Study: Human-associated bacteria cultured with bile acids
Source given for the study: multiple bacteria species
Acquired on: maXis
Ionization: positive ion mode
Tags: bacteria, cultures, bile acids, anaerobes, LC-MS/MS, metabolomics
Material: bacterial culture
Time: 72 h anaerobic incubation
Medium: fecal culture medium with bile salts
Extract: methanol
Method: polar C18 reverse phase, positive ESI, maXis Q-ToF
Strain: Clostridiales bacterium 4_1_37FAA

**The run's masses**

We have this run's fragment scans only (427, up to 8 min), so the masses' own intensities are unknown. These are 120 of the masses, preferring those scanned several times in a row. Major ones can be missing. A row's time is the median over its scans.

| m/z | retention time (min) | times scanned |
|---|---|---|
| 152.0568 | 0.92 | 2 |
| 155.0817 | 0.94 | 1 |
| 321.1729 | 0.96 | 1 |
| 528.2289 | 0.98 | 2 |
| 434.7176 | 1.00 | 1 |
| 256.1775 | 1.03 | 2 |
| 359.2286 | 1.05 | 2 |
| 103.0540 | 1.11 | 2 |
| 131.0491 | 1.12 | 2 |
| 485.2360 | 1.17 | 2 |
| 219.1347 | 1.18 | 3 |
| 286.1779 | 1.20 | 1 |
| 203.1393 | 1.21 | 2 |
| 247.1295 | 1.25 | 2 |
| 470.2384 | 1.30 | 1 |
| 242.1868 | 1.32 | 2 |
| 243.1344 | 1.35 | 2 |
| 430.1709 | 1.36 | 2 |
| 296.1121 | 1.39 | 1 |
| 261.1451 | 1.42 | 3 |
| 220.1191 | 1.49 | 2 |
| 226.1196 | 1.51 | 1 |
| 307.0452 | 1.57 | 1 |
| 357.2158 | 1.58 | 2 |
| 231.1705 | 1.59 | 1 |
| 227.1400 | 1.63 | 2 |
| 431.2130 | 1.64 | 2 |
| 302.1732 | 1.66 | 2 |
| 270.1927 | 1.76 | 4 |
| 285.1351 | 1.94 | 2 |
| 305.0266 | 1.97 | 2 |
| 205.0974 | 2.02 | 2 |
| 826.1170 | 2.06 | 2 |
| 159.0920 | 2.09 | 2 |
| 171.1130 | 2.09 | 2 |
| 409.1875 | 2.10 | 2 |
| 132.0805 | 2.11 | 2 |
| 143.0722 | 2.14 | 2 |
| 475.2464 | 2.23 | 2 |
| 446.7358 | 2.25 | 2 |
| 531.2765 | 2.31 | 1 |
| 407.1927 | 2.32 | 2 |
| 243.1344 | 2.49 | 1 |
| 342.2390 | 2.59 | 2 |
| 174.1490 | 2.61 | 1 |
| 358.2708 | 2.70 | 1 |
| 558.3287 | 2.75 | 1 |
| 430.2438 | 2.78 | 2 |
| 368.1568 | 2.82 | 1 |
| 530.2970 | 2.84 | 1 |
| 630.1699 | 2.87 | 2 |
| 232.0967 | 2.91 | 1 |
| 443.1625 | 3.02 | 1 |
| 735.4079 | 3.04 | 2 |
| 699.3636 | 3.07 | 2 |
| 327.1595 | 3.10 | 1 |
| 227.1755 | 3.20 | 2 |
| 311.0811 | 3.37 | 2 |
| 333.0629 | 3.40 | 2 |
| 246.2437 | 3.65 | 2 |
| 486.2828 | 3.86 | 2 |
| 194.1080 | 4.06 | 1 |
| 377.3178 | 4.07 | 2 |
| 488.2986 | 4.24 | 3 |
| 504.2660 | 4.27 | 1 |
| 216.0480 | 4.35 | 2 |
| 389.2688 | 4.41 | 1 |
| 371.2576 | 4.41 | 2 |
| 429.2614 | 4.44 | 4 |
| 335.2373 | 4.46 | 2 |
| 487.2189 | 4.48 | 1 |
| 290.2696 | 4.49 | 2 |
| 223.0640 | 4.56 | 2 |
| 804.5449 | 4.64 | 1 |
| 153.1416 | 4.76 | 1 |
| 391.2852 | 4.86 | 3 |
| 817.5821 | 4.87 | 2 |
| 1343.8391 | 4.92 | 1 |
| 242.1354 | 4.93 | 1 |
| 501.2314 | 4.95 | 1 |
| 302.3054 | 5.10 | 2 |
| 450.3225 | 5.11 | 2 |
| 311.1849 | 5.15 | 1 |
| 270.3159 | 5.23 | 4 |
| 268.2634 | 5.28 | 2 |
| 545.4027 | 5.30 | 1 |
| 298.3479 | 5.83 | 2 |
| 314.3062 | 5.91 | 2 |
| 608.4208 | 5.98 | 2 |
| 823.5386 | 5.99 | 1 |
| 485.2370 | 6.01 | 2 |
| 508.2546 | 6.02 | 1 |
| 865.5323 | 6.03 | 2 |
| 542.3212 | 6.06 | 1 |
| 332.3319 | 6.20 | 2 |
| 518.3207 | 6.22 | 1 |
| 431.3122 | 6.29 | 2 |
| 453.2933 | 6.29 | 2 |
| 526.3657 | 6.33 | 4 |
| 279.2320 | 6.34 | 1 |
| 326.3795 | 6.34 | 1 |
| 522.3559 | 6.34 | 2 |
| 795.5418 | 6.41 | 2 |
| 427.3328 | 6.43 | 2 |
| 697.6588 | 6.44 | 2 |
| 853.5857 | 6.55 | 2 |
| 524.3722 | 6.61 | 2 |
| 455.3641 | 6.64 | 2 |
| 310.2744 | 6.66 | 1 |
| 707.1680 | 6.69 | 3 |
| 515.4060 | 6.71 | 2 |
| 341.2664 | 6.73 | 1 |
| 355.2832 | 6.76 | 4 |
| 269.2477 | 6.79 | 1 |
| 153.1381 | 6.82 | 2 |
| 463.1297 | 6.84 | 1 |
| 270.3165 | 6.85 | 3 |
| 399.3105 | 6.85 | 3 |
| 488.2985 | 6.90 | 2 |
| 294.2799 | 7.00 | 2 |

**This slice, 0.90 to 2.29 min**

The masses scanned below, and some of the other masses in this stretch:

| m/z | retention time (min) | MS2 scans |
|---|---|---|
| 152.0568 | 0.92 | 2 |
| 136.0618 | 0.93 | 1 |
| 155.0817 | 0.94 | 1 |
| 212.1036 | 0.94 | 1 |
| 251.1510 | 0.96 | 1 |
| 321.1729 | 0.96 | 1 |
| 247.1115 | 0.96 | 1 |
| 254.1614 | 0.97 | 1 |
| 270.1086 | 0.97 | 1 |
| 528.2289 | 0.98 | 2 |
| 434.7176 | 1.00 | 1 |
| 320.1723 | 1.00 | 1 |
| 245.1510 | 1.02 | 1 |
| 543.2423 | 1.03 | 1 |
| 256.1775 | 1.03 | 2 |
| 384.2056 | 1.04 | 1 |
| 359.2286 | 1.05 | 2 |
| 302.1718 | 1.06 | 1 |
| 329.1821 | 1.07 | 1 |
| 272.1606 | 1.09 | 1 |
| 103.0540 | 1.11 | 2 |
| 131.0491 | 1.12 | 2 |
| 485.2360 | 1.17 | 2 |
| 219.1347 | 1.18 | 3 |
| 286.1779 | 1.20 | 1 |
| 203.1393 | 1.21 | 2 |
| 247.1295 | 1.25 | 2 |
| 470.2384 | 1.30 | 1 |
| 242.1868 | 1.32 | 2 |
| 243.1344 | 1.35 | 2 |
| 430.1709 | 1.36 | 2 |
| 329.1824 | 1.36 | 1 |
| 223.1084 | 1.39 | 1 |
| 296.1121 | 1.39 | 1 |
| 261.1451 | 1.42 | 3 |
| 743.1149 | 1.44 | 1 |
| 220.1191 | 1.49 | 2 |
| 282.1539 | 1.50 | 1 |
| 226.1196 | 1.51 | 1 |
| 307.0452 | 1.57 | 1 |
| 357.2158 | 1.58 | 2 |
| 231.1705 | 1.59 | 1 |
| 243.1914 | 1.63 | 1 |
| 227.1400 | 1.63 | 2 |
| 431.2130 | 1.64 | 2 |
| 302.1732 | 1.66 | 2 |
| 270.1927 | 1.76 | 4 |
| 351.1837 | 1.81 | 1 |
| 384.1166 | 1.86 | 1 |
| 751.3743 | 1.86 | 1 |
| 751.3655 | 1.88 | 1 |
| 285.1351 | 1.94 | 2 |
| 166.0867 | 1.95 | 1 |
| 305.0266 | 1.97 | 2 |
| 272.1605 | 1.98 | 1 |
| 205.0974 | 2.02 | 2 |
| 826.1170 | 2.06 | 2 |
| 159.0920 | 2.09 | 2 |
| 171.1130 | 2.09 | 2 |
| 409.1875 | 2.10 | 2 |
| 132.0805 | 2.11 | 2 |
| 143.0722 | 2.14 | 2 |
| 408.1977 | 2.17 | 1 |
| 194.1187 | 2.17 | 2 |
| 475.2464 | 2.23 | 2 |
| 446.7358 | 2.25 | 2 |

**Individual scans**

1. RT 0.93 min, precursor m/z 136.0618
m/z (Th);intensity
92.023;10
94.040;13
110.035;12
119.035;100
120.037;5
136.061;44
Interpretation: Ion formula probably C5H6N5+. This spectrum alone may not be enough to confirm it. Confidence 0.82.
Peak assignments: 92.023 = C4H2N3+ (loss of CH4N2) | 94.040 = C4H4N3+ (loss of CH2N2) | 119.035 = C5H3N4+ (loss of NH3) | 136.061 = C5H6N5+ (precursor)

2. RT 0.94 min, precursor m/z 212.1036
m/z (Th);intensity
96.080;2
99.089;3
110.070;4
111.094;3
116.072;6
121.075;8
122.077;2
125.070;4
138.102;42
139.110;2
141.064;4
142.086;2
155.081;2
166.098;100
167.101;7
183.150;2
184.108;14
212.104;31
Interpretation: C9H14N3O3+; most likely C9H13N3O3 as [M+H]+. No structure assigned. This scan alone may not settle the call. Confidence 0.75.
Peak assignments: 121.075 = C7H9N2+ (loss of C2H5NO3) | 125.070 = C6H9N2O+ (loss of C3H5NO2) | 166.098 = C8H12N3O+ (loss of CH2O2) | 184.108 = C8H14N3O2+ (loss of CO) | 212.104 = C9H14N3O3+ (precursor)

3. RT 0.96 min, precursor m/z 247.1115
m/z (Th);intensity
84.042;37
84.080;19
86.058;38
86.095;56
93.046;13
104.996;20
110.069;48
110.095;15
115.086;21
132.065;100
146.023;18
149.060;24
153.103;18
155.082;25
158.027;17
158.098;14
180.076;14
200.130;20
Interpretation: Small ions: 155.082 C7H11N2O2+, 153.103 C8H13N2O+, 132.065 C5H10NO3+, 84.080 C5H10N+. No confident formula. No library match.

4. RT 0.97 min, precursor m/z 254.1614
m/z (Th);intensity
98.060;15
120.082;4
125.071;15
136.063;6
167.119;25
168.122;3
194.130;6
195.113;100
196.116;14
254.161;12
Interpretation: [M+H]+ of C11H19N5O2; a weak lead is Verpacamide A, NC(N)=NCCCC1NC(=O)C2CCCN2C1=O or something close to it. Confidence 0.58. Class: Carboxylic acids and derivatives.
Peak assignments: 98.060 = C5H8NO+ (loss of C6H12N4O) | 125.071 = C6H9N2O+ (loss of C5H11N3O) | 136.063 = C5H6N5+ (loss of C6H14O2) | 167.119 = C9H15N2O+ (loss of C2H5N3O) | 195.113 = C10H15N2O2+ (loss of CH5N3) | 254.161 = C11H20N5O2+ (precursor)

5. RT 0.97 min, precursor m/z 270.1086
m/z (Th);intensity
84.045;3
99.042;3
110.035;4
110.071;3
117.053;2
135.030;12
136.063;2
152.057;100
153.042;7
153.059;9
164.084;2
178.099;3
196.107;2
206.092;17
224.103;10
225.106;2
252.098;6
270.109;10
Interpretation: Ion formula probably C11H16N3O5+. This ion alone may not settle the call.

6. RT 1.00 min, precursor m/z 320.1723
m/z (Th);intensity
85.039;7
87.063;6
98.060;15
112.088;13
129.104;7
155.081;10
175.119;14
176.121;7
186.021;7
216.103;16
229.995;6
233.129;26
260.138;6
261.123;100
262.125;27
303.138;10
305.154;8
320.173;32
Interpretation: Ion formula probably C15H22N5O3+. This scan alone may not settle the call. Confidence 0.73.
Peak assignments: 85.039 = C3H5N2O+ | 98.060 = C5H8NO+ | 112.088 = C5H10N3+ | 155.081 = C7H11N2O2+ (loss of C8H11N3O) | 175.119 = C6H15N4O2+ (loss of C9H7NO) | 233.129 = C13H17N2O2+ (loss of C2H5N3O) | 261.123 = C14H17N2O3+ (loss of CH5N3) | 320.173 = C15H22N5O3+ (precursor)
Structure candidates, most likely first: N=C(N)NCCCC1NC(=O)C(Cc2ccc(O)cc2)NC1=O as [M+H]+ 25% | Kyotorphin, N=C(N)NCCCC(NC(=O)C(N)Cc1ccc(O)cc1)C(=O)O as [M+H-H2O]+ 6% | other 69%

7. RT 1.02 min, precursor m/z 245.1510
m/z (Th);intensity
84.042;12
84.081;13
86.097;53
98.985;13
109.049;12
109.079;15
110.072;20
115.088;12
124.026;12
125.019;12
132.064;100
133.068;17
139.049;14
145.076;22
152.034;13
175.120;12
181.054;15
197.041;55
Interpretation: Ion formula C11H21N2O4+; adduct and structure open. This scan alone may not settle the call.

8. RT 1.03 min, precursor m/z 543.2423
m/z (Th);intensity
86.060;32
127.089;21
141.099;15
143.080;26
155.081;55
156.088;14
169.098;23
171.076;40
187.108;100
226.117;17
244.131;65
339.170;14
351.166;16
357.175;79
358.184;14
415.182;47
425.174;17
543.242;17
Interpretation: C22H35N6O10+; most likely C22H34N6O10 as [M+H]+. No structure assigned. This scan alone may not settle the call. Confidence 0.86.
Peak assignments: 86.060 = C4H8NO+ | 155.081 = C7H11N2O2+ | 156.088 = C5H10N5O+ | 171.076 = C7H11N2O3+ | 187.108 = C8H15N2O3+ | 339.170 = C20H23N2O3+ | 351.166 = C16H23N4O5+ (loss of C6H12N2O5) | 357.175 = C14H29O10+ (loss of C8H6N6) | 415.182 = C17H27N4O8+ (loss of C5H8N2O2) | 425.174 = C14H27N5O10+• | 543.242 = C22H35N6O10+ (precursor)

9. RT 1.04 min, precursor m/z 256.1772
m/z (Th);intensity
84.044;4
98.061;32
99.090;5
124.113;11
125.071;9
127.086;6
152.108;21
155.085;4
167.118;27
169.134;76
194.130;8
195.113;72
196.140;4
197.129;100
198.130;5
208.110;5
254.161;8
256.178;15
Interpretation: Ion formula probably C11H22N5O2+. Confidence 0.67. Class: Carboxylic acids and derivatives.
Peak assignments: 84.044 = C4H6NO+ (loss of C7H16N4O) | 98.061 = C5H8NO+ (loss of C6H14N4O) | 124.113 = C8H14N+ (loss of C3H8N4O2) | 125.071 = C6H9N2O+ (loss of C5H13N3O) | 127.086 = C6H11N2O+ (loss of C5H11N3O) | 152.108 = C9H14NO+ (loss of C2H8N4O) | 167.118 = C9H15N2O+ (loss of C2H7N3O) | 169.134 = C9H17N2O+ (loss of C2H5N3O) | 195.113 = C10H15N2O2+ (loss of CH7N3) | 197.129 = C10H17N2O2+ (loss of CH5N3) | 256.178 = C11H22N5O2+ (precursor)
Structure candidates for C11H21N5O2 [M+H]+, most likely first: CC(C)C1NC(=O)C(CCCNC(=N)N)NC1=O (in silico) 16% | other 84%

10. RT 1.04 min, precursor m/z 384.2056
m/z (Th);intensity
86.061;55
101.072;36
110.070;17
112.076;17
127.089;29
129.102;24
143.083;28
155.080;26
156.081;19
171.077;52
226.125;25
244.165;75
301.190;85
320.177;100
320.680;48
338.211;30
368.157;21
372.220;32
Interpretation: Small ions: 156.081 C11H10N+, 112.076 C6H10NO+, 86.061 C4H8NO+. No confident formula. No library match.

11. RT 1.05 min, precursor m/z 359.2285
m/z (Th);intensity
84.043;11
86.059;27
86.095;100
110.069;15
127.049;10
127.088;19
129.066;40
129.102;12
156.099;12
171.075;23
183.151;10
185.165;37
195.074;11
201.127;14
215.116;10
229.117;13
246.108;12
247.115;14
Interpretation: Ion formula probably C16H31N4O5+. This scan alone may not settle the call. Confidence 0.76.
Peak assignments: 86.095 = C5H12N+ | 127.049 = C5H7N2O2+ | 129.066 = C5H9N2O2+ | 129.102 = C6H13N2O+ | 171.075 = C7H11N2O3+ (loss of C9H20N2O2) | 185.165 = C10H21N2O+ (loss of C6H10N2O4) | 201.127 = C14H17O+ | 246.108 = C9H16N3O5+ (loss of C7H15N)
Structure candidates for C16H30N4O5 [M+H]+, most likely first: Leu-Val-Gln, CC(C)CC(N)C(=O)NC(C(=O)NC(CCC(N)=O)C(=O)O)C(C)C 16% | Val-Ile-Gln, CCC(C)C(NC(=O)C(N)C(C)C)C(=O)NC(CCC(N)=O)C(=O)O 6% | Ile-Val-Gln, CCC(C)C(N)C(=O)NC(C(=O)NC(CCC(N)=O)C(=O)O)C(C)C 6% | Val-Leu-Gln, CC(C)CC(NC(=O)C(N)C(C)C)C(=O)NC(CCC(N)=O)C(=O)O 3% | other 69%

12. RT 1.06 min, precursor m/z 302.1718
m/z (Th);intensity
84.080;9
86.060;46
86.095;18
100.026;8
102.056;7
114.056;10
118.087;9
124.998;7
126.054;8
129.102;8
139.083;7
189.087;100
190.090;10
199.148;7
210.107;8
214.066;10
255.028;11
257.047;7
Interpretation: Ion formula probably C13H24N3O5+. Confidence 0.54.
Peak assignments: 86.060 = C4H8NO+ | 102.056 = C4H8NO2+ | 118.087 = C5H12NO2+ (loss of C8H12N2O3) | 124.998 = C4HN2O3+ | 129.102 = C6H13N2O+ (loss of C7H11NO4) | 189.087 = C7H13N2O4+ (loss of C6H11NO)
Structure candidates for C13H23N3O5 [M+H]+, most likely first: CCC(C)C(N)C(=O)N1CC(O)CC1C(=O)NCC(=O)O (in silico) 7% | CC(=O)NC(C)C(=O)NC(CC(C)C)C(=O)NCC(=O)O 3% | other 90%

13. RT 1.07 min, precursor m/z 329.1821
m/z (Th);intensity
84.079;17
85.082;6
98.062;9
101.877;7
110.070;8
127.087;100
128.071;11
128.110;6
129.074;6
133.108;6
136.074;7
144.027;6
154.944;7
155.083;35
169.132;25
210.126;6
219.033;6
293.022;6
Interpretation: Ion formula probably C14H25N4O5+. Confidence 0.54.
Peak assignments: 110.070 = C5H8N3+ | 127.087 = C6H11N2O+ | 128.071 = C6H10NO2+ | 133.108 = C4H13N4O+ (loss of C10H12O4)

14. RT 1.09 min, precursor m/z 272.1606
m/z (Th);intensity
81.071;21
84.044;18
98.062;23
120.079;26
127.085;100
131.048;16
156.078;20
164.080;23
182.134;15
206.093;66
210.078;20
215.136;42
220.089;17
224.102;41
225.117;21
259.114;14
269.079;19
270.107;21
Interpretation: Ion formula C12H22N3O4+; adduct and structure open. This scan alone may not settle the call.

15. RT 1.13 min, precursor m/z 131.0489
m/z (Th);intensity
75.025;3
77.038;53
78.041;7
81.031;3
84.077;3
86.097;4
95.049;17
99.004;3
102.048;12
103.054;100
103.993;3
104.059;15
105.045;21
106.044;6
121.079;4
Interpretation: Ion formula C9H7O+; adduct and structure open. This scan alone may not settle the call. Confidence 0.98.
Peak assignments: 77.038 = C6H5+ (loss of C3H2O) | 103.054 = C8H7+ (loss of CO)

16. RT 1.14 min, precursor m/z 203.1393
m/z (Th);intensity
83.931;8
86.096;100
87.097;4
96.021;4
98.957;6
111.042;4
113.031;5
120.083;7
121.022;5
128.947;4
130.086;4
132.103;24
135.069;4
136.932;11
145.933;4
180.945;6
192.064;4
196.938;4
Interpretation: C9H19N2O3+; most likely C9H18N2O3 as [M+H]+. No structure assigned. Confidence 0.83. Class: Carboxylic acids and derivatives.
Peak assignments: 86.096 = C5H12N+ (loss of C4H7NO3) | 130.086 = C6H12NO2+ (loss of C3H7NO)
Structure candidates for C9H18N2O3 [M+H]+, most likely first: Ala-Ile, CCC(C)C(NC(=O)C(C)N)C(=O)O 11% | Leu-ala, CC(C)CC(N)C(=O)NC(C)C(=O)O 5% | Ala-Leu, CC(C)CC(NC(=O)C(C)N)C(=O)O 4% | other 80%

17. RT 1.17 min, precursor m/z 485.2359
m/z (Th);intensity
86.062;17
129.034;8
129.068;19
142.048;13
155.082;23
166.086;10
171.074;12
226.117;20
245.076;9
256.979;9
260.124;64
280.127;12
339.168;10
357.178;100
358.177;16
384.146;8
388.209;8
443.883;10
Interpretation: Ion formula probably C20H33N6O8+. This scan alone may not settle the call. Confidence 0.72.
Peak assignments: 129.034 = C9H5O+ | 142.048 = C4H6N4O2+• | 155.082 = C7H11N2O2+ | 166.086 = C9H12NO2+ | 245.076 = C9H13N2O6+ | 260.124 = C10H18N3O5+ | 357.178 = C15H25N4O6+ (loss of C5H8N2O2) | 358.177 = C19H24N3O4+ | 388.209 = C17H30N3O7+ (loss of C3H3N3O)

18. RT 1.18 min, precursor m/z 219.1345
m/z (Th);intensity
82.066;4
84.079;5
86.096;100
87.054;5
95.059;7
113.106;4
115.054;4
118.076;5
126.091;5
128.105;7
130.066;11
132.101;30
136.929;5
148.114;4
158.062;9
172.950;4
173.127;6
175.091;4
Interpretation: C9H19N2O4+; most likely C9H18N2O4 as [M+H]+. No structure assigned. Confidence 0.92. Class: Carboxylic acids and derivatives. This scan alone may not settle the call.
Peak assignments: 86.096 = C5H12N+ (loss of C4H7NO4) | 126.091 = C7H12NO+ (loss of C2H7NO3) | 130.066 = C9H8N+ | 132.101 = C6H14NO2+ (loss of C3H5NO2)

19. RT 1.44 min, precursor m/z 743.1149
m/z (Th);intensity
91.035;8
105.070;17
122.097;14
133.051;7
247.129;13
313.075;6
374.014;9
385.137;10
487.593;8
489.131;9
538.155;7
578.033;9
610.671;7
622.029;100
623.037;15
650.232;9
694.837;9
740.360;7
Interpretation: Small ions: 133.051 C6H5N4+, 122.097 C8H12N+, 105.070 C8H9+. No confident formula. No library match.

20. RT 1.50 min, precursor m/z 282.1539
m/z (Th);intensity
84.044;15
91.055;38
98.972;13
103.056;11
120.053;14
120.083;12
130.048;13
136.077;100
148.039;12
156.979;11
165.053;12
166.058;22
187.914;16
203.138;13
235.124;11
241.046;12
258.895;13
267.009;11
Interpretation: Small ions: 91.055 C7H7+. No confident formula. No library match.

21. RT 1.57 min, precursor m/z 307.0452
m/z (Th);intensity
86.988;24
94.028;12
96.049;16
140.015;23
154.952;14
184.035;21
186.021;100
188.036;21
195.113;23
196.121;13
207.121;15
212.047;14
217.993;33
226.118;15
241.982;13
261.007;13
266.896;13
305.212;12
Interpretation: No confident formula. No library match.

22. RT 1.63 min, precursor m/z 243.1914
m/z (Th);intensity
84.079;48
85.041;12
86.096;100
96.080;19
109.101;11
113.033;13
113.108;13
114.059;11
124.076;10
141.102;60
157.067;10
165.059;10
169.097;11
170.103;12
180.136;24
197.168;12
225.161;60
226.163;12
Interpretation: Small ions: 170.103 C6H12N5O+. No confident formula. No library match.

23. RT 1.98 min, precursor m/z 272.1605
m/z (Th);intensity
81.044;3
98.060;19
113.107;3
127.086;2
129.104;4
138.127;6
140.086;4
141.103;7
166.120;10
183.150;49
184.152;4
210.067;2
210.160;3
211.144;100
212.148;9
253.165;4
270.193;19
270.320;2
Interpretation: Ion formula probably C12H22N3O4+. This ion alone may not settle the call. Confidence 0.70.
Peak assignments: 98.060 = C5H8NO+ (loss of C7H14N2O3) | 138.127 = C9H16N+ (loss of C3H6N2O4) | 166.120 = C5H16N3O3+ (loss of C7H6O) | 211.144 = C11H19N2O2+ (loss of CH3NO2)

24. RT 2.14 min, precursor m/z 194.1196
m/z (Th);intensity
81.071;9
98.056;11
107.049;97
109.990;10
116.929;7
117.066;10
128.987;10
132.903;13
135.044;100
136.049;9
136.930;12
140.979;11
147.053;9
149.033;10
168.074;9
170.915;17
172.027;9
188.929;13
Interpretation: No confident formula. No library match.

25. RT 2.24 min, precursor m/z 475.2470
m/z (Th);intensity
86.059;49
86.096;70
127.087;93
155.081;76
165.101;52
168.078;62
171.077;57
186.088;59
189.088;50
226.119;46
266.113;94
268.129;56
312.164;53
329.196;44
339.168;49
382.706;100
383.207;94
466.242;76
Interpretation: Small ions: 171.077 C7H11N2O3+, 86.096 C5H12N+. No confident formula. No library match.

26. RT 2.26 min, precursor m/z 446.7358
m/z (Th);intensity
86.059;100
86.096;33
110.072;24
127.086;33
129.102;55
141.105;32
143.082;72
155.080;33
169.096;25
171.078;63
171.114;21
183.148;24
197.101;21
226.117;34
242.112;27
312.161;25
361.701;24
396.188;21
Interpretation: Small ions: 143.082 C6H11N2O2+, 86.096 C5H12N+, 86.059 C4H8NO+. No confident formula. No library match.

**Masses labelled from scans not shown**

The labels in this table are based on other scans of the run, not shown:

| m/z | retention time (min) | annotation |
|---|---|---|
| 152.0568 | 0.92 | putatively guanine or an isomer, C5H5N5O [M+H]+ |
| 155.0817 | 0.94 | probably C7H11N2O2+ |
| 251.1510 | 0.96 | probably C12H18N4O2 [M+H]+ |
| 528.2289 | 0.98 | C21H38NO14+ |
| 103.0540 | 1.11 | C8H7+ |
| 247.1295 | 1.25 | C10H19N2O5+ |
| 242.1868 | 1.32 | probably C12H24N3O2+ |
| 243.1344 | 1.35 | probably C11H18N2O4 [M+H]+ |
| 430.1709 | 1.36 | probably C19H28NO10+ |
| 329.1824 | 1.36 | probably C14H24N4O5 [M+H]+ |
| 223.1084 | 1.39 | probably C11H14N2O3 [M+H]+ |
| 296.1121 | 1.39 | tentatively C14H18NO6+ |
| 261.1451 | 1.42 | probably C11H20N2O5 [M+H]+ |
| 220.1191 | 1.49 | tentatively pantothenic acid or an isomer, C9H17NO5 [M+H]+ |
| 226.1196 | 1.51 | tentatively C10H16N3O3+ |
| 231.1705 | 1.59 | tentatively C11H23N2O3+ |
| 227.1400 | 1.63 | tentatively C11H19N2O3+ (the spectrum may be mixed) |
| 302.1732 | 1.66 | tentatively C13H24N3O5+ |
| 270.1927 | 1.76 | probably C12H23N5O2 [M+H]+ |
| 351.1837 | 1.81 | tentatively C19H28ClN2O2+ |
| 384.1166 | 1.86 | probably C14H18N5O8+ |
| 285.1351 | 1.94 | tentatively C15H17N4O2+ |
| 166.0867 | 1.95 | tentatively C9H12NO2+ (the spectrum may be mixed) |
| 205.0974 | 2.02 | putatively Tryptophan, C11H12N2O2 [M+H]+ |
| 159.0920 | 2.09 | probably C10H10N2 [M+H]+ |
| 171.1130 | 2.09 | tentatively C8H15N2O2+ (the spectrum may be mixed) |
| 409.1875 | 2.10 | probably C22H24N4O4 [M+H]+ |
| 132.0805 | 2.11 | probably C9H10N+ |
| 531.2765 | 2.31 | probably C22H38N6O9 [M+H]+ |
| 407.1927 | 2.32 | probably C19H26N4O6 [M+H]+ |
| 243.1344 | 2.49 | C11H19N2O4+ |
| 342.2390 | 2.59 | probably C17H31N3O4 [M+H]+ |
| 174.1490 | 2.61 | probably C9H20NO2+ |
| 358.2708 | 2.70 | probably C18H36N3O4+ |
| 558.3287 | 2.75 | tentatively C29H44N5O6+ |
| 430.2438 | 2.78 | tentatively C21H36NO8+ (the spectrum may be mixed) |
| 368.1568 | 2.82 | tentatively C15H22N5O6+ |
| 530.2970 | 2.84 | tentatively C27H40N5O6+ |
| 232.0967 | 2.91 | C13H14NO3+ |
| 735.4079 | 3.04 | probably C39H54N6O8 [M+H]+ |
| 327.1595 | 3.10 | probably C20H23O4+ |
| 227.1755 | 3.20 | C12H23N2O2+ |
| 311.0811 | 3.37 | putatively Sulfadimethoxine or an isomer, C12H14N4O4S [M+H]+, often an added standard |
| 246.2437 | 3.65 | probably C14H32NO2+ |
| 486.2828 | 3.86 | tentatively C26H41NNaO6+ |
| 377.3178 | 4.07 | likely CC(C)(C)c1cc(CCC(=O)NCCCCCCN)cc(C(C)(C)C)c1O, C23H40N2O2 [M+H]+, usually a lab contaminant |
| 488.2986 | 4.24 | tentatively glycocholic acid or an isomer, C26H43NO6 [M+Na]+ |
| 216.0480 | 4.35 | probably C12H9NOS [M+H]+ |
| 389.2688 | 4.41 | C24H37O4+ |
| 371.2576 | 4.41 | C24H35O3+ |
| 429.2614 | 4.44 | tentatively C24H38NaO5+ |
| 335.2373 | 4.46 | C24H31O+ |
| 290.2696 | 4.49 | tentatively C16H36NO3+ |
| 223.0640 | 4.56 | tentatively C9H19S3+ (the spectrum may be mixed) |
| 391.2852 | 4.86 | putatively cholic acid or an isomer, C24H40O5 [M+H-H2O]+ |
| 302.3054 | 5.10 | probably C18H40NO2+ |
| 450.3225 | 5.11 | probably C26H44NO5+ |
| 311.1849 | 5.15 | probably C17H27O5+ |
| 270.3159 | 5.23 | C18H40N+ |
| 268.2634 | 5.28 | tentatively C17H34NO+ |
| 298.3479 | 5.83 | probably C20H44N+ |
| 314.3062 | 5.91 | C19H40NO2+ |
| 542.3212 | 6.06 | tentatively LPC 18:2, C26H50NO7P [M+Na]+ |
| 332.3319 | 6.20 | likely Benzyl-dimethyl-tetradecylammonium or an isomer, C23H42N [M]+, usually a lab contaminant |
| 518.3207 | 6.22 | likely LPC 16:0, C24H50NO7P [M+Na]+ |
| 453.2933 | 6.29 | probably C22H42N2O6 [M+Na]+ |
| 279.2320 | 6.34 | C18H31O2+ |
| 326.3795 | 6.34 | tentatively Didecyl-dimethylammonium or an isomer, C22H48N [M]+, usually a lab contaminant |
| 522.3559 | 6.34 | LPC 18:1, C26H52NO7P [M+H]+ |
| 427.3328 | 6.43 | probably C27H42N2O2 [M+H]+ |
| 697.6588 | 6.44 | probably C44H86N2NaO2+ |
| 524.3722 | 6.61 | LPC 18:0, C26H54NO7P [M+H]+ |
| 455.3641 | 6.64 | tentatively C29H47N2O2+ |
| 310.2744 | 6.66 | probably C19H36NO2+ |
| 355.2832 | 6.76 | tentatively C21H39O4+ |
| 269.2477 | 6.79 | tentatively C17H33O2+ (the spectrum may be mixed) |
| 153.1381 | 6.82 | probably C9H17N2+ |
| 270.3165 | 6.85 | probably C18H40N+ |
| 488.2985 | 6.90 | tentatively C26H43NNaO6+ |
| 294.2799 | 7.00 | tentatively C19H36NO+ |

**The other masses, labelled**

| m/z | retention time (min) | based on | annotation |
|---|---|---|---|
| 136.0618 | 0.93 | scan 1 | tentatively C5H6N5+ |
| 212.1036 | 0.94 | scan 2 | probably C9H13N3O3 [M+H]+ |
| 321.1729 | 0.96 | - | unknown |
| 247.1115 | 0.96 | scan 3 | unknown |
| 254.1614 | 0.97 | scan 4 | tentatively Verpacamide A or an isomer, C11H19N5O2 [M+H]+ |
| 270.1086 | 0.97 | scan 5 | tentatively C11H16N3O5+ |
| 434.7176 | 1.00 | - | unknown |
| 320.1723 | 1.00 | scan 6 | tentatively C15H22N5O3+ |
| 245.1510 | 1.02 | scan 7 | probably C11H21N2O4+ |
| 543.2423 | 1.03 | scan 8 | probably C22H34N6O10 [M+H]+ |
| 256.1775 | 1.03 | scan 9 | tentatively C11H22N5O2+ |
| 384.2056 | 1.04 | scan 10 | unknown |
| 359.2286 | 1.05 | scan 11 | tentatively C16H31N4O5+ |
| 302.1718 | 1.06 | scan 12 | tentatively C13H24N3O5+ |
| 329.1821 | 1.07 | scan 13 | tentatively C14H25N4O5+ |
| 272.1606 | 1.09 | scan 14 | probably C12H22N3O4+ |
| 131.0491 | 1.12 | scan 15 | probably C9H7O+ |
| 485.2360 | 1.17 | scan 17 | tentatively C20H33N6O8+ |
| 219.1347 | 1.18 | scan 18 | probably C9H18N2O4 [M+H]+ |
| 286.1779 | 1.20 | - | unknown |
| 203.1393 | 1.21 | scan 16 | probably C9H18N2O3 [M+H]+ |
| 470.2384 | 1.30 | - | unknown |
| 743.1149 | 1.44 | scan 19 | unknown |
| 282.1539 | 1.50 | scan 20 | unknown |
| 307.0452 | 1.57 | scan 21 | unknown |
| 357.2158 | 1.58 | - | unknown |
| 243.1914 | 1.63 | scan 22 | unknown |
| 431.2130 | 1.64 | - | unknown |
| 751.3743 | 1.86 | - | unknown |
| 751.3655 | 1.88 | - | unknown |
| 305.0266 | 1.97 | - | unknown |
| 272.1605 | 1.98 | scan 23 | tentatively C12H22N3O4+ |
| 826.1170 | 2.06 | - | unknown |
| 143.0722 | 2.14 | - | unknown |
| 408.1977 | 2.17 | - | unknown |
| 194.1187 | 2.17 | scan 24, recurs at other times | unknown (perhaps background, or a peak's tail) |
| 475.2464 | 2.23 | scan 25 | unknown |
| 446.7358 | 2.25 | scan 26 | unknown |
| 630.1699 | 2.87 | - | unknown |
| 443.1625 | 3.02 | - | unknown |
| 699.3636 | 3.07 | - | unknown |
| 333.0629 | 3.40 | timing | probably [M+Na]+ of the molecule that gives 311.0811 (putatively Sulfadimethoxine or an isomer), often an added standard |
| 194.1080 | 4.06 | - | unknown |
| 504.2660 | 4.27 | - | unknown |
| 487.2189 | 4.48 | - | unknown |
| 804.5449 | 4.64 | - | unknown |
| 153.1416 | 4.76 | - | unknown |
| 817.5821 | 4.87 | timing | probably [2M+H]+ of the molecule that gives 391.2852 (putatively cholic acid or an isomer) |
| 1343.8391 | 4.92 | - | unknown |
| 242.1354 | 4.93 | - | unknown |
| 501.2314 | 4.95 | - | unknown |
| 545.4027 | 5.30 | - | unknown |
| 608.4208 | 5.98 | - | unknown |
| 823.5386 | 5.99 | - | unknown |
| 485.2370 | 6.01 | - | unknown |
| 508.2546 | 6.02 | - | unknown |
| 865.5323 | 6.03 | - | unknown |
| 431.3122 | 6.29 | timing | probably [M+H]+ of the molecule that gives 453.2933 (C22H42N2O6) |
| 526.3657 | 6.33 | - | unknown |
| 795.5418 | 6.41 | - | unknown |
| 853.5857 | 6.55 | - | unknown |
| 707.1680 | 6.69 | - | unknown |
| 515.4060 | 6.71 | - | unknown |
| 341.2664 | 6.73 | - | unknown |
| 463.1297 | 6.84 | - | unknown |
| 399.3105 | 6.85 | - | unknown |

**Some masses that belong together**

- At 3.37 min, 2 masses probably come from one molecule, putatively Sulfadimethoxine or an isomer (C12H14N4O4S), often an added standard: 311.0811 [M+H]+ and 333.0629 [M+Na]+.
- At 4.86 min, 2 masses probably come from one molecule, putatively cholic acid or an isomer (C24H40O5): 391.2852 [M+H-H2O]+ and 817.5821 [2M+H]+.
- At 6.29 min, 2 masses probably come from one molecule, C22H42N2O6: 453.2933 [M+Na]+ and 431.3122 [M+H]+.